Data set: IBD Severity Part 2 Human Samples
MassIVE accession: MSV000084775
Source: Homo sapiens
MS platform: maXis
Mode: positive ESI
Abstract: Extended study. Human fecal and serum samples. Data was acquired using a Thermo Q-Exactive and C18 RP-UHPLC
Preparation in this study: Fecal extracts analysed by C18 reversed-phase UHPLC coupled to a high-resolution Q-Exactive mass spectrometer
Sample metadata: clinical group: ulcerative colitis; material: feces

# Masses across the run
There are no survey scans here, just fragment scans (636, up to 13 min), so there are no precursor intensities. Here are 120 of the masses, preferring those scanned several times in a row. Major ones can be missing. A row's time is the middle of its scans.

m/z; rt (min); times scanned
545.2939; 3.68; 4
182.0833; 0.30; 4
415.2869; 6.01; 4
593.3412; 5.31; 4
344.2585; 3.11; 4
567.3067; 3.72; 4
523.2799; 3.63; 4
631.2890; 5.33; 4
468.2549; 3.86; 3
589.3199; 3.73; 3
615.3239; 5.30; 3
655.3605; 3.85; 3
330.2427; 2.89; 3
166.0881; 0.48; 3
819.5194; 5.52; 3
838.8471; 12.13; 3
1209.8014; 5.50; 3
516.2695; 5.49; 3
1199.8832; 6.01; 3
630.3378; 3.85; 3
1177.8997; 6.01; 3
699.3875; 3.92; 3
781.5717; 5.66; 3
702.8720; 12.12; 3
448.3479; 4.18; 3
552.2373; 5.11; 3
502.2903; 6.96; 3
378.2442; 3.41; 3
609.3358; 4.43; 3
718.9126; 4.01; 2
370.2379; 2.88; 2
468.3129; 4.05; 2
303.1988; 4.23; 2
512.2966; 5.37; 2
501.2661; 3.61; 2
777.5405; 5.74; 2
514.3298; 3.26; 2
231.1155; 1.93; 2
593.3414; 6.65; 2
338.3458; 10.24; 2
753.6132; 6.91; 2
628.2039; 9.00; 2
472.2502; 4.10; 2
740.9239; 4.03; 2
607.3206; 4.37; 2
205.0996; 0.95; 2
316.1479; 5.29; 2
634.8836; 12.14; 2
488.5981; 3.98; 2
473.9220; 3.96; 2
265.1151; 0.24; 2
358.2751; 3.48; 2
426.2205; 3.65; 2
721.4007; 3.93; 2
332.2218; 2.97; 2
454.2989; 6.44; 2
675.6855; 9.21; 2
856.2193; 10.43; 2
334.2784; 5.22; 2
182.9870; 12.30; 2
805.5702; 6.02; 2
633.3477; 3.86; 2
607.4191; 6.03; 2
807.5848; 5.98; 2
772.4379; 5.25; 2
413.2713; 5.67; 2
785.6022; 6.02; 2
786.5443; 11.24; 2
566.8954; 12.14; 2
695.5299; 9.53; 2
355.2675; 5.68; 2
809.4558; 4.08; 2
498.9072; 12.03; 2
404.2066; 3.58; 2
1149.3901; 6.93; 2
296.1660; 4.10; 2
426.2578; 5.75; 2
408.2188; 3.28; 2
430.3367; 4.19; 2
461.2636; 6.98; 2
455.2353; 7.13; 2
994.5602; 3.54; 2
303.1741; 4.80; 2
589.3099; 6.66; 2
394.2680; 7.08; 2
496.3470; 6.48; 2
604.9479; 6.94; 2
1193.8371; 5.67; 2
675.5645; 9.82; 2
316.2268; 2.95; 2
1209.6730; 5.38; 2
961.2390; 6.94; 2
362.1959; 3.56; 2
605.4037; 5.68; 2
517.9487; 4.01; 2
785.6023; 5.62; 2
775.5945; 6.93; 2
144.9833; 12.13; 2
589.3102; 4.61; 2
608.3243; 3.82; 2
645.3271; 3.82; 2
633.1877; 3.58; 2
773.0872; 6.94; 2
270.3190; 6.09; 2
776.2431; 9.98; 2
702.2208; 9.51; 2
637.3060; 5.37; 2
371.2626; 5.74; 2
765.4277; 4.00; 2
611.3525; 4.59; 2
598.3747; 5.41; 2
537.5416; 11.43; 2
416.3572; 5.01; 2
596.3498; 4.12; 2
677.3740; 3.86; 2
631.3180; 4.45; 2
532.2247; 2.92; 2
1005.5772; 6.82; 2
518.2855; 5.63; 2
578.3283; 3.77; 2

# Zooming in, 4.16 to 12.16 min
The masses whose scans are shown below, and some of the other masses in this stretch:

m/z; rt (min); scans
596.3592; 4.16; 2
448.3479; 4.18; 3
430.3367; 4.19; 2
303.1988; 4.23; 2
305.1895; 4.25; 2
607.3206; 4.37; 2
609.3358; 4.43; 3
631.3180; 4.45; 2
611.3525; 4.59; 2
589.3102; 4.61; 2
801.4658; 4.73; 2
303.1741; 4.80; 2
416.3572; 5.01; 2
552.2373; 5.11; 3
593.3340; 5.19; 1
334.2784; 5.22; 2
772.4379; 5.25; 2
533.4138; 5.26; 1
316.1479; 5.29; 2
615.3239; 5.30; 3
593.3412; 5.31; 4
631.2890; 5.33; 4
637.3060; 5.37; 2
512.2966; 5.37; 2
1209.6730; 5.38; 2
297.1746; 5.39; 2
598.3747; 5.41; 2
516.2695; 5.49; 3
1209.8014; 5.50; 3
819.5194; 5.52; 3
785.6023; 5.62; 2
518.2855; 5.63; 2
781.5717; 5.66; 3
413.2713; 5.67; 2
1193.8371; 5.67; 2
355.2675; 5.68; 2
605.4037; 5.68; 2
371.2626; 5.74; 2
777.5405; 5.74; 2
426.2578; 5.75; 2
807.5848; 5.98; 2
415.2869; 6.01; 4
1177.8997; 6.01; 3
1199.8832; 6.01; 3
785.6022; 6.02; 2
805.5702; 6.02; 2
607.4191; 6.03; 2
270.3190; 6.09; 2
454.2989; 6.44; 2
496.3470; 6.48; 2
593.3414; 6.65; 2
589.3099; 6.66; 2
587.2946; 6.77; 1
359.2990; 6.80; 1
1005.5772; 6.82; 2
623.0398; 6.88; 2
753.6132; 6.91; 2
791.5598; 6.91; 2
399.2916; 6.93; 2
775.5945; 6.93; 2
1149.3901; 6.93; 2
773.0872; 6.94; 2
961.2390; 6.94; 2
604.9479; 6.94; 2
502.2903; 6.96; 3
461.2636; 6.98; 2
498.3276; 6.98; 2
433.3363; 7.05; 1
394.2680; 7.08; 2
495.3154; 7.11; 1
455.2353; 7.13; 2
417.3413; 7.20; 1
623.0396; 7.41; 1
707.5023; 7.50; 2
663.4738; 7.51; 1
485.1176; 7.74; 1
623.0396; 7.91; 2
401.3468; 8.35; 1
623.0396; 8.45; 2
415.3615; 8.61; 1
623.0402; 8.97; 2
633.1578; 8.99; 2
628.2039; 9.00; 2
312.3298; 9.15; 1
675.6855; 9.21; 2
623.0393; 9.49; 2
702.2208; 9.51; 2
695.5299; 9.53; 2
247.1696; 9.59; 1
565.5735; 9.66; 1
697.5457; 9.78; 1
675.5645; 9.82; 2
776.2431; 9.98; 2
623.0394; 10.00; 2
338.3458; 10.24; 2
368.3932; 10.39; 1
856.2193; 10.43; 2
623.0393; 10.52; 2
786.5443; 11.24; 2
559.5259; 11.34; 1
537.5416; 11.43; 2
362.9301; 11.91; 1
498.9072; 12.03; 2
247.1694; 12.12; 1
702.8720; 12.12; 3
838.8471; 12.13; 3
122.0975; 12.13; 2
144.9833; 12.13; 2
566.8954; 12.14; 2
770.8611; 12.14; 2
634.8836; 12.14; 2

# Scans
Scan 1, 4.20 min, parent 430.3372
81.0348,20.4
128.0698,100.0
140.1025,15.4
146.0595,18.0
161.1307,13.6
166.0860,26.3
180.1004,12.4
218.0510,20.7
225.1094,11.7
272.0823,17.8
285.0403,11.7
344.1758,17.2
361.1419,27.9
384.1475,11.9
Tentative composition C27H44NO3+. A better scan would help confirm this. Confidence 0.81.
Fragment ions:
- 180.1004: C10H14NO2+
- 166.0860: C9H12NO2+
- 161.1307: C12H17+
- 146.0595: C9H8NO+
- 128.0698: C6H10NO2+
- 81.0348: C5H5O+

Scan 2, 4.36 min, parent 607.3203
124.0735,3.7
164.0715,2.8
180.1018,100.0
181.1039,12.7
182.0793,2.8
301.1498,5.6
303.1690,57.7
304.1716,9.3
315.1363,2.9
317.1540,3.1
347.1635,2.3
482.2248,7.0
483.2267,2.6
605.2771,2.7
C33H43N4O7+; most likely C33H42N4O7 as [M+H]+. No structure assigned. Confidence 0.89.
Fragment ions:
- 303.1690: C17H23N2O3+
- 180.1018: C10H14NO2+

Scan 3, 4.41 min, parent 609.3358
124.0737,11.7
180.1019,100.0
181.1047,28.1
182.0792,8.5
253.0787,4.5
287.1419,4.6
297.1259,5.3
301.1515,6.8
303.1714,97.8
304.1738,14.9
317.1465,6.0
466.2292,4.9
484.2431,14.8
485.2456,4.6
C33H45N4O7+; most likely C33H44N4O7 as [M+H]+. No structure assigned. A better scan would help confirm this. Confidence 0.72.
Structure candidates for C33H44N4O7 [M+H]+, most likely first:
- 0.22 CCC1=C(C)C(Cc2[nH]c(Cc3[nH]c(CC4NC(=O)C(C)=C4CCO)c(C)c3CCC(=O)O)c(CCC(=O)O)c2C)NC1=O
- 0.03 CC=C1C(=O)NC(Cc2[nH]c(Cc3[nH]c(=CC4NC(=O)C(C)C4CC)c(=CO)c3CCC(=O)O)c(CCC(=O)O)c2C)C1C
- 0.03 CCC1C(=O)NC(Cc2[nH]c(Cc3[nH]c(C=C4NC(=O)C(C)C4CC)c(C)c3CCC(=O)O)c(CCC(=O)O)c2C)C1=CO
- 0.72 not listed
Fragment ions:
- 466.2292: C26H32N3O5+
- 297.1259: C22H17O+
- 287.1419: C21H19O+
- 182.0792: C9H12NO3+
- 180.1019: C10H14NO2+

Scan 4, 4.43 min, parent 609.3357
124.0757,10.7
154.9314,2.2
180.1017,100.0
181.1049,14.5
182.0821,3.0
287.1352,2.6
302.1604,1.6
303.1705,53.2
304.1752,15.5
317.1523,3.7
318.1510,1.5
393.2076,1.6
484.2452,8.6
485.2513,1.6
C33H45N4O7+; most likely C33H44N4O7 as [M+H]+. No structure assigned. A better scan would help confirm this. Confidence 0.72.
Structure candidates for C33H44N4O7 [M+H]+, most likely first:
- 0.22 CCC1=C(C)C(Cc2[nH]c(Cc3[nH]c(CC4NC(=O)C(C)=C4CCO)c(C)c3CCC(=O)O)c(CCC(=O)O)c2C)NC1=O
- 0.03 CC=C1C(=O)NC(Cc2[nH]c(Cc3[nH]c(=CC4NC(=O)C(C)C4CC)c(=CO)c3CCC(=O)O)c(CCC(=O)O)c2C)C1C
- 0.03 CCC1C(=O)NC(Cc2[nH]c(Cc3[nH]c(C=C4NC(=O)C(C)C4CC)c(C)c3CCC(=O)O)c(CCC(=O)O)c2C)C1=CO
- 0.72 not listed
Fragment ions:
- 180.1017: C10H14NO2+
- 124.0757: C7H10NO+

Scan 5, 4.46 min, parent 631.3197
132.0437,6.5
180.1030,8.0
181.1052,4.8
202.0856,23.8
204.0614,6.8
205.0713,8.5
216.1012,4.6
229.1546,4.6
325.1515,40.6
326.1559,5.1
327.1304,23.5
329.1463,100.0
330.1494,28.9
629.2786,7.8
Comes out with scan 3, and together they fit one molecule, C33H44N4O7, as [M+H]+ there and [M+Na]+ here. That would make the ion C33H44N4NaO7+.
Fragment ions:
- 216.1012: C13H14NO2+
- 202.0856: C12H12NO2+
- 180.1030: C10H14NO2+
- 132.0437: C8H6NO+

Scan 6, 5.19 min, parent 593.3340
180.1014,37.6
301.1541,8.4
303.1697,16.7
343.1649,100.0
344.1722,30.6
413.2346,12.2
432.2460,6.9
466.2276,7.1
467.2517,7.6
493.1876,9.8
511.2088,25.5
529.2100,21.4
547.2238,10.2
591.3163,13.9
C33H45N4O6+; most likely C33H44N4O6 as [M+H]+. No structure assigned. Confidence 0.72. Class: Tetrapyrroles and derivatives.
Structure candidates for C33H44N4O6 [M+H]+, most likely first:
- 0.47 Urobilinogen, CCC1=C(C)C(Cc2[nH]c(Cc3[nH]c(CC4NC(=O)C(C)=C4CC)c(C)c3CCC(=O)O)c(CCC(=O)O)c2C)NC1=O
- 0.53 not listed
Fragment ions:
- 466.2276: C26H32N3O5+
- 344.1722: C22H22N3O+
- 180.1014: C10H14NO2+

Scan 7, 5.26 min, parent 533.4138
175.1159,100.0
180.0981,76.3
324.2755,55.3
Tentative composition C32H55N2O4+. What was isolated is the M+2 isotope of that ion.

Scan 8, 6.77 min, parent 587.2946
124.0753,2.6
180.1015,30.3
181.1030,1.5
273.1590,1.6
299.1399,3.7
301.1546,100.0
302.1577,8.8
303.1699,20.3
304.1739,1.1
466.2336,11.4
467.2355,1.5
C33H39N4O6+; most likely C33H38N4O6 as [M+H]+. No structure assigned. A better scan would help confirm this. Confidence 0.75.
Fragment ions:
- 180.1015: C10H14NO2+

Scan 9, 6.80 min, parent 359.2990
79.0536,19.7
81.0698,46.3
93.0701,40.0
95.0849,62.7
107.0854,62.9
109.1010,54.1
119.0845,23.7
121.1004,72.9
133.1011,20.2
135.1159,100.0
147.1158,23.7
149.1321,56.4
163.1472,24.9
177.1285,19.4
[M+H-H2O]+ of C24H40O3; best candidate, uncertain: Lithocholic acid, CC(CCC(=O)O)C1CCC2C3CCC4CC(O)CCC4(C)C3CCC12C. Confidence 0.60. Class: Steroids and steroid derivatives.
Structure candidates for C24H40O3 [M+H-H2O]+, most likely first:
- 0.60 Lithocholic acid, CC(CCC(=O)O)C1CCC2C3CCC4CC(O)CCC4(C)C3CCC12C
- 0.04 CC(CCC(=O)O)C1CCC2C3CCC4CCCC(O)C4(C)C3CCC12C
- 0.03 7alpha-Hydroxy-5beta-cholan-24-oic Acid, CC(CCC(=O)O)C1CCC2C3C(O)CC4CCCCC4(C)C3CCC12C
- 0.33 not listed
Fragment ions:
- 177.1285: C12H17O+
- 163.1472: C12H19+
- 149.1321: C11H17+
- 147.1158: C11H15+
- 135.1159: C10H15+
- 133.1011: C10H13+
- 121.1004: C9H13+
- 119.0845: C9H11+
- 109.1010: C8H13+
- 107.0854: C8H11+
- 95.0849: C7H11+
- 93.0701: C7H9+
- 81.0698: C6H9+
- 79.0536: C6H7+

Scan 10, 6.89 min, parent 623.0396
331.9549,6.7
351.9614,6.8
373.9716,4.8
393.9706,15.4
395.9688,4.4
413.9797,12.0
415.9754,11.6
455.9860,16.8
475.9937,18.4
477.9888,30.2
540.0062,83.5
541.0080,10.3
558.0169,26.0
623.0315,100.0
Likely inorganic or metal-containing ion. A better scan would help confirm this. Confidence 0.72.

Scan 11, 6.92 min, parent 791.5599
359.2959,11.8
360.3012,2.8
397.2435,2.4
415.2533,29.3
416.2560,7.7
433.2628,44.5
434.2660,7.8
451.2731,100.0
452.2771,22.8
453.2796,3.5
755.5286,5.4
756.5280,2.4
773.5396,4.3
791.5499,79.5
The ion is C48H80KO6+. This ion alone may not settle the call. Some main peaks are unassigned, so the spectrum may be mixed.

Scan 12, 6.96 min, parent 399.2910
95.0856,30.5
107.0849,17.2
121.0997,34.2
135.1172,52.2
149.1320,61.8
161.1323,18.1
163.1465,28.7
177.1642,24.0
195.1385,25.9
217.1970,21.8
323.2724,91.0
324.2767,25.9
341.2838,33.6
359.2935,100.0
Likely Lithocholic acid, CC(CCC(=O)O)C1CCC2C3CCC4CC(O)CCC4(C)C3CCC12C or a close isomer (C24H40O3, [M+Na]+). Confidence 0.89. Class: Steroids and steroid derivatives.
Structure candidates for C24H40O3 [M+Na]+, most likely first:
- 0.49 Lithocholic acid, CC(CCC(=O)O)C1CCC2C3CCC4CC(O)CCC4(C)C3CCC12C
- 0.10 CC(CCC(=O)O)C1CCC2C3CCC4CCCCC4(C)C3C(O)CC12C
- 0.09 7alpha-Hydroxy-5beta-cholan-24-oic Acid, CC(CCC(=O)O)C1CCC2C3C(O)CC4CCCCC4(C)C3CCC12C
- 0.04 CC(CCC(=O)O)C1CCC2C3CC(O)C4CCCCC4(C)C3CCC12C
- 0.04 CC(CCC(=O)O)C1CCC2C3CCC4CC(O)CCC4C3CCCC12C
- 0.24 not listed
Fragment ions:
- 341.2838: C24H37O+
- 195.1385: C12H19O2+
- 177.1642: C13H21+
- 161.1323: C12H17+
- 149.1320: C11H17+
- 135.1172: C10H15+
- 107.0849: C8H11+
- 95.0856: C7H11+

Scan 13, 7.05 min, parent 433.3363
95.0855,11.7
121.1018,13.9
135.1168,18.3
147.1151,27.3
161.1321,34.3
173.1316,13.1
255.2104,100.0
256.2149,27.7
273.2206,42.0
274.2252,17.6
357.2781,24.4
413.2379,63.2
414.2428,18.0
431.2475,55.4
C27H45O4+; most likely C27H44O4 as [M+H]+. No structure assigned. A better scan would help confirm this. Confidence 0.84.
Structure candidates for C27H44O4 [M+H]+, most likely first:
- 0.32 Gitogenin, CC1CCC2(OC1)OC1CC3C4CCC5CC(O)C(O)CC5(C)C4CCC3(C)C1C2C
- 0.05 Rockogenin, CC1CCC2(OC1)OC1CC3C4CCC5CC(O)CCC5(C)C4CC(O)C3(C)C1C2C
- 0.04 Chlorogenin, CC1CCC2(OC1)OC1CC3C4CC(O)C5CC(O)CCC5(C)C4CCC3(C)C1C2C
- 0.03 5beta-spirostan-1beta,3alpha-diol, CC1CCC2(OC1)OC1CC3C4CCC5CC(O)CC(O)C5(C)C4CCC3(C)C1C2C
- 0.56 not listed
Fragment ions:
- 357.2781: C24H37O2+ (loss of C3H8O2)
- 273.2206: C19H29O+
- 255.2104: C19H27+
- 173.1316: C13H17+
- 161.1321: C12H17+
- 147.1151: C11H15+
- 135.1168: C10H15+
- 121.1018: C9H13+
- 95.0855: C7H11+

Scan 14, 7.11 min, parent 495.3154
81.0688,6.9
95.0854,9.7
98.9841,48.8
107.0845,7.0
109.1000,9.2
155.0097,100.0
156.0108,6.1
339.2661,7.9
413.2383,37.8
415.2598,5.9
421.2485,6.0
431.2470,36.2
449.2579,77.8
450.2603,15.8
C24H48O8P+; most likely C24H47O8P as [M+H]+. No structure assigned. A better scan would help confirm this. Confidence 0.76.
Fragment ions:
- 415.2598: C22H40O5P+
- 413.2383: C22H38O5P+
- 339.2661: C17H40O4P+
- 155.0097: C3H8O5P+
- 109.1000: C8H13+
- 107.0845: C8H11+
- 98.9841: H4O4P+
- 95.0854: C7H11+
- 81.0688: C6H9+

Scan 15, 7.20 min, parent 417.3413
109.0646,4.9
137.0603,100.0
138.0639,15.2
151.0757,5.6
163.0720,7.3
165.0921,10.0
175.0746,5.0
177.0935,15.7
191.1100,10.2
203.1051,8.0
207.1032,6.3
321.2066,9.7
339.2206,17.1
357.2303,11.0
Tentative composition C27H45O3+. A better scan would help confirm this. Confidence 0.84.
Fragment ions:
- 203.1051: C13H15O2+
- 175.0746: C11H11O2+
- 151.0757: C9H11O2+
- 137.0603: C8H9O2+
- 109.0646: C7H9O+

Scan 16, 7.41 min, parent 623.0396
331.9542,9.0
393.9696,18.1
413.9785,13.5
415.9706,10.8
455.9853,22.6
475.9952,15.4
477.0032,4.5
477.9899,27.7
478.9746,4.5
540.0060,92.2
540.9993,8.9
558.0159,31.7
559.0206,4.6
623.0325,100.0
Likely inorganic or metal-containing ion. A better scan would help confirm this. Confidence 0.71.

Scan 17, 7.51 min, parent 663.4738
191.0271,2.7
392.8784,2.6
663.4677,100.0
Tentative composition C33H68NaO11+. This ion alone may not settle the call.

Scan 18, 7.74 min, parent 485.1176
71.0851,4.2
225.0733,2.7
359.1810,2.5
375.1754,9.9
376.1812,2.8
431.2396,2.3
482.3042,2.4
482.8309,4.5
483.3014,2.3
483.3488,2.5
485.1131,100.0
Tentative composition C23H21F3N2NaO3S+. This ion alone may not settle the call.

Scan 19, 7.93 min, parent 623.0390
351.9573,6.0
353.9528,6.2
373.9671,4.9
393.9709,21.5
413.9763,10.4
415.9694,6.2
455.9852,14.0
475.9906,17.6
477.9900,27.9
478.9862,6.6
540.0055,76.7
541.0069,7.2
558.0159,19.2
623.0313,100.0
Likely inorganic or metal-containing ion. A better scan would help confirm this. Confidence 0.73.

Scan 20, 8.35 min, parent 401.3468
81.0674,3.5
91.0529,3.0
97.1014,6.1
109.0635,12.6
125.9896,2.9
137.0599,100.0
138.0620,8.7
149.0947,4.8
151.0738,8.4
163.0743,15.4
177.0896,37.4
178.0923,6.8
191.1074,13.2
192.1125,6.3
The ion is C27H45O2+. Confidence 0.92. Class: Prenol lipids. A better scan would help confirm this.
Structure candidates for C27H44O2 [M+H]+, most likely first:
- 0.28 CC(=CCCC1(C)CCc2cc(O)cc(C)c2O1)CCCC(C)CCCC(C)C
- 0.72 not listed
Fragment ions:
- 191.1074: C12H15O2+
- 177.0896: C11H13O2+
- 163.0743: C10H11O2+
- 151.0738: C9H11O2+
- 149.0947: C10H13O+
- 137.0599: C8H9O2+
- 109.0635: C7H9O+
- 97.1014: C7H13+

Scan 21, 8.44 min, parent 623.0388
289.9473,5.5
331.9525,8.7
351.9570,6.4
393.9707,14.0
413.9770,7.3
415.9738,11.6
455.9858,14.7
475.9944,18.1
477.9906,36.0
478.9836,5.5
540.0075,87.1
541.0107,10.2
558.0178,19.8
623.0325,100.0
Likely inorganic or metal-containing ion. A better scan would help confirm this. Confidence 0.76.

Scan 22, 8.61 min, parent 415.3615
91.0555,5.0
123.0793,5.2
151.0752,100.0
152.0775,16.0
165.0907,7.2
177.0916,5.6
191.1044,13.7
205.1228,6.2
C28H47O2+; most likely C28H46O2 as [M+H]+. No structure assigned. Confidence 0.70. Class: Prenol lipids.
Structure candidates for C28H46O2 [M+H]+, most likely first:
- 0.28 CC(C)=CCCC(C)CCCC(C)CCCC1(C)CCc2cc(O)c(C)c(C)c2O1
- 0.13 CC(C)=CCCC(C)CCCC(C)CCCC1(C)CCc2c(C)c(O)cc(C)c2O1
- 0.59 not listed
Fragment ions:
- 205.1228: C13H17O2+
- 191.1044: C12H15O2+
- 177.0916: C11H13O2+
- 165.0907: C10H13O2+
- 151.0752: C9H11O2+
- 123.0793: C8H11O+
- 91.0555: C7H7+

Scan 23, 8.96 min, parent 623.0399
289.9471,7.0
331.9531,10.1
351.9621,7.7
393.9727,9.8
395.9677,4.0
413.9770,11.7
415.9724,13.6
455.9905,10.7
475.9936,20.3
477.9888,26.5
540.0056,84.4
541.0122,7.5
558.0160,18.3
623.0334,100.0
Likely inorganic or metal-containing ion. A better scan would help confirm this. Confidence 0.71.

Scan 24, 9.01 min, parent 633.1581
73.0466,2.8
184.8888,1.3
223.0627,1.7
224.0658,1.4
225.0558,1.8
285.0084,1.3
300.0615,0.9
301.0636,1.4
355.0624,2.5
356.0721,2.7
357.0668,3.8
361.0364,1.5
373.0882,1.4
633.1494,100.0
Likely siloxane background ion. A better scan would help confirm this. Confidence 0.91.

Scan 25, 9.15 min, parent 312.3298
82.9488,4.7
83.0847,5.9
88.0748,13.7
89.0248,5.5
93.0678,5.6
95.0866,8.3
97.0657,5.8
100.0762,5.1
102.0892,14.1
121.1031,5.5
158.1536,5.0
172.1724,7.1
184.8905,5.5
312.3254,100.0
C20H42NO+; most likely C20H41NO as [M+H]+. No structure assigned. A better scan would help confirm this. Confidence 0.78.
Structure candidates for C20H41NO [M+H]+, most likely first:
- 0.17 Icosanamide, CCCCCCCCCCCCCCCCCCCC(N)=O
- 0.03 amylamine-C15:0, CCCCCCCCCCCCCCC(=O)NCCCCC
- 0.80 not listed
Fragment ions:
- 312.3254: C20H42NO+ (precursor)
- 158.1536: C9H20NO+
- 102.0892: C5H12NO+
- 100.0762: C5H10NO+
- 97.0657: C6H9O+
- 95.0866: C7H11+
- 93.0678: C7H9+
- 88.0748: C4H10NO+
- 83.0847: C6H11+

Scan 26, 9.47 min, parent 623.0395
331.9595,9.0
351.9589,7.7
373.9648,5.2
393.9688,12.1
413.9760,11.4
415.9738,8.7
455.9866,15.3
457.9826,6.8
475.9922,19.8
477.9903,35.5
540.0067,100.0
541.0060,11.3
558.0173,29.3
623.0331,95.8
Likely inorganic or metal-containing ion. A better scan would help confirm this. Confidence 0.75.

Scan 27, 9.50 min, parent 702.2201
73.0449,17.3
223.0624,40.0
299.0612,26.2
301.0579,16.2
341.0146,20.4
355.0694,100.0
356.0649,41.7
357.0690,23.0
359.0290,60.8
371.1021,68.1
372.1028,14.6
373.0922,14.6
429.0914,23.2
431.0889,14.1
Likely siloxane background ion. Confidence 0.95.

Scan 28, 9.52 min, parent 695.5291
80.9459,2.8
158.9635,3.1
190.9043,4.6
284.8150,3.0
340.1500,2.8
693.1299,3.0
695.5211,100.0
Tentative composition C42H72NaO6+. A better scan would help confirm this.

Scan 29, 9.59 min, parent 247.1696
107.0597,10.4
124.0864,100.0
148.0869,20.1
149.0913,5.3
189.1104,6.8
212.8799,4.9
Tentative composition C12H19N6+. Confidence 0.74.
Fragment ions:
- 189.1104: C10H13N4+ (loss of C2H6N2)
- 148.0869: C8H10N3+ (loss of C4H9N3)
- 124.0864: C6H10N3+
- 107.0597: C6H7N2+

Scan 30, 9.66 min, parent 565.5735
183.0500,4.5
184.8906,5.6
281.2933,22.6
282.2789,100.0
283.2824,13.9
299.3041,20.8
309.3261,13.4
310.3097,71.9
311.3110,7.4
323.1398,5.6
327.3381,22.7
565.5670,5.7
Likely N-[2-(hexadecanoylamino)ethyl]octadecanamide, CCCCCCCCCCCCCCCCCC(=O)NCCNC(=O)CCCCCCCCCCCCCCC or a close isomer (C36H72N2O2, [M+H]+). Confidence 0.73. Class: Fatty Acyls.
Fragment ions:
- 565.5670: C36H73N2O2+ (precursor)
- 327.3381: C20H43N2O+
- 310.3097: C20H40NO+
- 309.3261: C20H41N2+
- 299.3041: C18H39N2O+
- 282.2789: C18H36NO+
- 281.2933: C18H37N2+

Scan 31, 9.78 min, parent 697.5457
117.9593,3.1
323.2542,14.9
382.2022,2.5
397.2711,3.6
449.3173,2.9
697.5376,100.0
C42H74NaO6+; most likely C42H74O6 as [M+Na]+. No structure assigned. Confidence 0.72. Class: Steroids and steroid derivatives. A better scan would help confirm this.
Structure candidates for C42H74O6 [M+Na]+, most likely first:
- 0.10 CCCCCCC(O)CCCCCCCCCCC(=O)OC1CCC2(C)C(CCC3C2CC(O)C2(C)C(C(C)CCC(=O)O)CCC32)C1 (in silico)
- 0.03 CCCCCCC(O)CCCCCCCCCCC(=O)OC1CCC2(C)C(C1)CC(O)C1C2CCC2(C)C(C(C)CCC(=O)O)CCC12 (in silico)
- 0.87 not listed
Fragment ions:
- 697.5376: C42H74NaO6+ (precursor)
- 449.3173: C25H46NaO5+
- 397.2711: C24H38NaO3+

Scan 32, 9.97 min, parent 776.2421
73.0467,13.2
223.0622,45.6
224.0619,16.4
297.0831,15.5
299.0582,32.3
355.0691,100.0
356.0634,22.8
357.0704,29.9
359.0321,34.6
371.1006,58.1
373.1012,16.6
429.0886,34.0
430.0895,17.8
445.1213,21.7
Likely siloxane background ion. Confidence 0.95.

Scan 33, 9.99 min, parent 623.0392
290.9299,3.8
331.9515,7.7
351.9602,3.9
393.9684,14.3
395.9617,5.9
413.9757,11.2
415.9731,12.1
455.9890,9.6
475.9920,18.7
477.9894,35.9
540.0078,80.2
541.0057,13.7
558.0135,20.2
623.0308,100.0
Likely inorganic or metal-containing ion. A better scan would help confirm this. Confidence 0.78.

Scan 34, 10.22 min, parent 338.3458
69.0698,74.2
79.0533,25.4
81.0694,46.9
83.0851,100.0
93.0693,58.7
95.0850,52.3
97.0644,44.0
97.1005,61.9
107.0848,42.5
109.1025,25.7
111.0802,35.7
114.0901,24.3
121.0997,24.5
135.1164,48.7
C22H44NO+; most likely C22H43NO as [M+H]+. No structure assigned. A better scan would help confirm this. Confidence 0.80.
Fragment ions:
- 135.1164: C10H15+
- 121.0997: C9H13+
- 114.0901: C6H12NO+
- 111.0802: C7H11O+
- 107.0848: C8H11+
- 97.1005: C7H13+
- 97.0644: C6H9O+
- 95.0850: C7H11+
- 93.0693: C7H9+
- 83.0851: C6H11+
- 81.0694: C6H9+
- 79.0533: C6H7+
- 69.0698: C5H9+

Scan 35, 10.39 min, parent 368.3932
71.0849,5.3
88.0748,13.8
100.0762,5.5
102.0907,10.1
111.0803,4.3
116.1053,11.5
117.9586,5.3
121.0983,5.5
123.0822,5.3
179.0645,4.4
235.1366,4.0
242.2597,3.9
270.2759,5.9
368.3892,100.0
Tentative composition C24H50NO+. A better scan would help confirm this. Confidence 0.71.
Structure candidates for C24H49NO [M+H]+, most likely first:
- 0.34 4-icosylmorpholine, CCCCCCCCCCCCCCCCCCCCN1CCOCC1
- 0.66 not listed
Fragment ions:
- 368.3892: C24H50NO+ (precursor)
- 270.2759: C17H36NO+ (loss of C7H14)
- 116.1053: C6H14NO+
- 111.0803: C7H11O+
- 102.0907: C5H12NO+
- 100.0762: C5H10NO+
- 88.0748: C4H10NO+
- 71.0849: C5H11+

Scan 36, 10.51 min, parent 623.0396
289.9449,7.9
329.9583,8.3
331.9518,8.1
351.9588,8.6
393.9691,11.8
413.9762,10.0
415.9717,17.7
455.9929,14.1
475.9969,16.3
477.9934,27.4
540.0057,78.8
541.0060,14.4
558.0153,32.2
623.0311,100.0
Likely inorganic or metal-containing ion. A better scan would help confirm this. Confidence 0.78.

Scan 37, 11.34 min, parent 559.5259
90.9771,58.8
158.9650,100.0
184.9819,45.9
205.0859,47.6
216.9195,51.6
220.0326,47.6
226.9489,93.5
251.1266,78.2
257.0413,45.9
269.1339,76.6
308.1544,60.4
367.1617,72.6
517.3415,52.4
Likely inorganic or metal-containing ion. A better scan would help confirm this. Confidence 0.71.

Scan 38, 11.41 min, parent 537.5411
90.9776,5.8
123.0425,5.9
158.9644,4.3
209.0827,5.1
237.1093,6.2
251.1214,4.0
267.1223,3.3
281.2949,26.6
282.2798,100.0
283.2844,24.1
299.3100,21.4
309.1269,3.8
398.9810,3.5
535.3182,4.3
[M+H]+ of C34H68N2O2; a weak lead is N-[2-(hexadecanoylamino)ethyl]hexadecanamide, CCCCCCCCCCCCCCCC(=O)NCCNC(=O)CCCCCCCCCCCCCCC or something close to it. Confidence 0.65. Class: Fatty Acyls.
Fragment ions:
- 282.2798: C18H36NO+
- 281.2949: C18H37N2+
- 123.0425: C7H7O2+

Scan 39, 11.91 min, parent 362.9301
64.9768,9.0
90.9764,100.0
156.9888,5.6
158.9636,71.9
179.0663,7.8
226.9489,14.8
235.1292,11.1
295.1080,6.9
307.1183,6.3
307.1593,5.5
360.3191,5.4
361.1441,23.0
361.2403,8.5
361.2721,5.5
Likely salt cluster ion. Confidence 0.80.

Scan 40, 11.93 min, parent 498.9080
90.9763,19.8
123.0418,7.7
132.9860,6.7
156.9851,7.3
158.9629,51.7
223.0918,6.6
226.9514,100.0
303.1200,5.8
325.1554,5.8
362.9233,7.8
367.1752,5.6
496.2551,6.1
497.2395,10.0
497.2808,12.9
Likely inorganic or metal-containing ion. Confidence 0.80.

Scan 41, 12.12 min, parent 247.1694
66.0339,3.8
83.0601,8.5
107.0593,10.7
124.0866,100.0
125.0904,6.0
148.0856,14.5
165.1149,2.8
Tentative composition C12H19N6+. Confidence 0.74.
Fragment ions:
- 148.0856: C8H10N3+ (loss of C4H9N3)
- 124.0866: C6H10N3+
- 107.0593: C6H7N2+
- 83.0601: C4H7N2+

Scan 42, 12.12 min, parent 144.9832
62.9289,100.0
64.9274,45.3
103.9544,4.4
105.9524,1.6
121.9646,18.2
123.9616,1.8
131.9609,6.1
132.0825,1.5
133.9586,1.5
Likely inorganic or metal-containing ion. Confidence 0.80.

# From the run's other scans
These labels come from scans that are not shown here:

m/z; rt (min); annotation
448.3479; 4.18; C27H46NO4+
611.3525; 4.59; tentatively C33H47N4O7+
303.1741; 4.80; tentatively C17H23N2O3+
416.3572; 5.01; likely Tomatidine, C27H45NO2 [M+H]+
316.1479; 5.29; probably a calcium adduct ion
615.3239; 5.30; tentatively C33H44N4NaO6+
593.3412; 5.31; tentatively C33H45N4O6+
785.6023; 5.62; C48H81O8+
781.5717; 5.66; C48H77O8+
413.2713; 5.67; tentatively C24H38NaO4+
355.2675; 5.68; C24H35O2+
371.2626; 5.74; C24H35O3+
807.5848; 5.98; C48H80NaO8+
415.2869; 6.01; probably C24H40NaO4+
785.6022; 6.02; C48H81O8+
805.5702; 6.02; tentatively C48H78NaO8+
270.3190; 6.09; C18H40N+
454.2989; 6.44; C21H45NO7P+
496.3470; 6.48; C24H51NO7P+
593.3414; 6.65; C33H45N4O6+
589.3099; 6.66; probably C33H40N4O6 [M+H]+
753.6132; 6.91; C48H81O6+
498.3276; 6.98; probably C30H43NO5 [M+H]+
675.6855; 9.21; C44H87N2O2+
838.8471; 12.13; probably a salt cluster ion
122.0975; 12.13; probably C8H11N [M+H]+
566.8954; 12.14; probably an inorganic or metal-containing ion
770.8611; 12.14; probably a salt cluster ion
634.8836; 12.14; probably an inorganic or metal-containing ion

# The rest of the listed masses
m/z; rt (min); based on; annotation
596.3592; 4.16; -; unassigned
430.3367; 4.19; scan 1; tentatively C27H44NO3+
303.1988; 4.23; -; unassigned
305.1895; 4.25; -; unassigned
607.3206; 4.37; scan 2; probably C33H42N4O7 [M+H]+
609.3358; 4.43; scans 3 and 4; probably C33H44N4O7 [M+H]+
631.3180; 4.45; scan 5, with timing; probably [M+Na]+ of the molecule that gives 609.3358 (C33H44N4O7)
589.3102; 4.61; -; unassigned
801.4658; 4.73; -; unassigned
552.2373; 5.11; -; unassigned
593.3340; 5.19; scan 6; probably C33H44N4O6 [M+H]+
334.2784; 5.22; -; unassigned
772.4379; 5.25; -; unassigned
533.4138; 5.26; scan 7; perhaps an isotope peak of C32H55N2O4+
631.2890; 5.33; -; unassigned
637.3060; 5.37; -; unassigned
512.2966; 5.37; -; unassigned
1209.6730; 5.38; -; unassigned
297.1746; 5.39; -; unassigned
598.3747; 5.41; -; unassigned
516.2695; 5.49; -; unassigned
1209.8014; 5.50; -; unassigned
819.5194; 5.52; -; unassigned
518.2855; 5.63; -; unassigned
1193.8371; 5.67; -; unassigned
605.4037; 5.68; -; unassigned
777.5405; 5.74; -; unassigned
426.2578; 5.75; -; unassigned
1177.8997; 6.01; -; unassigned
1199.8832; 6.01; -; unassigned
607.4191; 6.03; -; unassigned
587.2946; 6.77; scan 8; probably C33H38N4O6 [M+H]+
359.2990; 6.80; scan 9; tentatively Lithocholic acid, C24H40O3 [M+H-H2O]+
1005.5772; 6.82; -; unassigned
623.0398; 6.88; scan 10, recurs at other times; probably an inorganic or metal-containing ion (perhaps background, or a peak's tail)
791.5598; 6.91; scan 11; probably C48H80KO6+ (the spectrum may be mixed)
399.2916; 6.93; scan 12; likely Lithocholic acid or an isomer, C24H40O3 [M+Na]+
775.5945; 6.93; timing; probably [2M+Na]+ of the molecule that gives 399.2916 (likely Lithocholic acid or an isomer)
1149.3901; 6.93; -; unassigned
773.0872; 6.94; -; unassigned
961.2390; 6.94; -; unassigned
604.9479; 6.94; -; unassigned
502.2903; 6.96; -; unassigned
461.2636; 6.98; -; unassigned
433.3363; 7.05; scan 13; probably C27H44O4 [M+H]+
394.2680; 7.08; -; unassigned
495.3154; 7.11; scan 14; probably C24H47O8P [M+H]+
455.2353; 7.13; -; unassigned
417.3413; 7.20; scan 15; tentatively C27H45O3+
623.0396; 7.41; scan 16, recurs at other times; probably an inorganic or metal-containing ion (perhaps background, or a peak's tail)
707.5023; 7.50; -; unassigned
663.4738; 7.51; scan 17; tentatively C33H68NaO11+
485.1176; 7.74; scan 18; tentatively C23H21F3N2NaO3S+
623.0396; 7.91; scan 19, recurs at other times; probably an inorganic or metal-containing ion (perhaps background, or a peak's tail)
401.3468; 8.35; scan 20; probably C27H45O2+
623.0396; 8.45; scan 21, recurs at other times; probably an inorganic or metal-containing ion (perhaps background, or a peak's tail)
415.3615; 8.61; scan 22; probably C28H46O2 [M+H]+
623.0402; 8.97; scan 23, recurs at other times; probably an inorganic or metal-containing ion (perhaps background, or a peak's tail)
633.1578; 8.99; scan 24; probably a siloxane background ion
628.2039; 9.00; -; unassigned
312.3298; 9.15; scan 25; probably C20H41NO [M+H]+
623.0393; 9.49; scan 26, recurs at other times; probably an inorganic or metal-containing ion (perhaps background, or a peak's tail)
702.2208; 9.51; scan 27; probably a siloxane background ion
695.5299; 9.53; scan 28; tentatively C42H72NaO6+
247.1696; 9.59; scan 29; tentatively C12H19N6+
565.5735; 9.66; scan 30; likely N-[2-(hexadecanoylamino)ethyl]octadecanamide or an isomer, C36H72N2O2 [M+H]+, usually a lab contaminant
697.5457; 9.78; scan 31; probably C42H74O6 [M+Na]+
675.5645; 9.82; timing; probably [M+H]+ of the molecule that gives 697.5457 (C42H74O6)
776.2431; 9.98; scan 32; probably a siloxane background ion
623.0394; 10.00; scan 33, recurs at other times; probably an inorganic or metal-containing ion (perhaps background, or a peak's tail)
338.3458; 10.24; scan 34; probably C22H43NO [M+H]+
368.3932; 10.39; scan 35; tentatively C24H50NO+
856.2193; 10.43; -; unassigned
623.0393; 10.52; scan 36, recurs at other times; probably an inorganic or metal-containing ion (perhaps background, or a peak's tail)
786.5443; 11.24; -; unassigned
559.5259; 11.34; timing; probably [M+Na]+ of the molecule that gives 537.5416 (tentatively N-[2-(hexadecanoylamino)ethyl]hexadecanamide or an isomer), usually a lab contaminant
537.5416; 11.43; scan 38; tentatively N-[2-(hexadecanoylamino)ethyl]hexadecanamide or an isomer, C34H68N2O2 [M+H]+, usually a lab contaminant
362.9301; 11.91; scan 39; probably a salt cluster ion
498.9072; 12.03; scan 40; probably an inorganic or metal-containing ion
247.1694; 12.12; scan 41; tentatively C12H19N6+
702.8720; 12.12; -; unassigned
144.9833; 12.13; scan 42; probably an inorganic or metal-containing ion

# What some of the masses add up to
- At 4.43 min, 2 masses probably come from one molecule, C33H44N4O7: 609.3358 [M+H]+ and 631.3180 [M+Na]+.
- At 6.93 min, 2 masses probably come from one molecule, likely Lithocholic acid or an isomer (C24H40O3): 399.2916 [M+Na]+ and 775.5945 [2M+Na]+.
- At 9.78 min, 2 masses probably come from one molecule, C42H74O6: 697.5457 [M+Na]+ and 675.5645 [M+H]+.
- At 11.43 min, 2 masses probably come from one molecule, tentatively N-[2-(hexadecanoylamino)ethyl]hexadecanamide or an isomer (C34H68N2O2), usually a lab contaminant: 537.5416 [M+H]+ and 559.5259 [M+Na]+.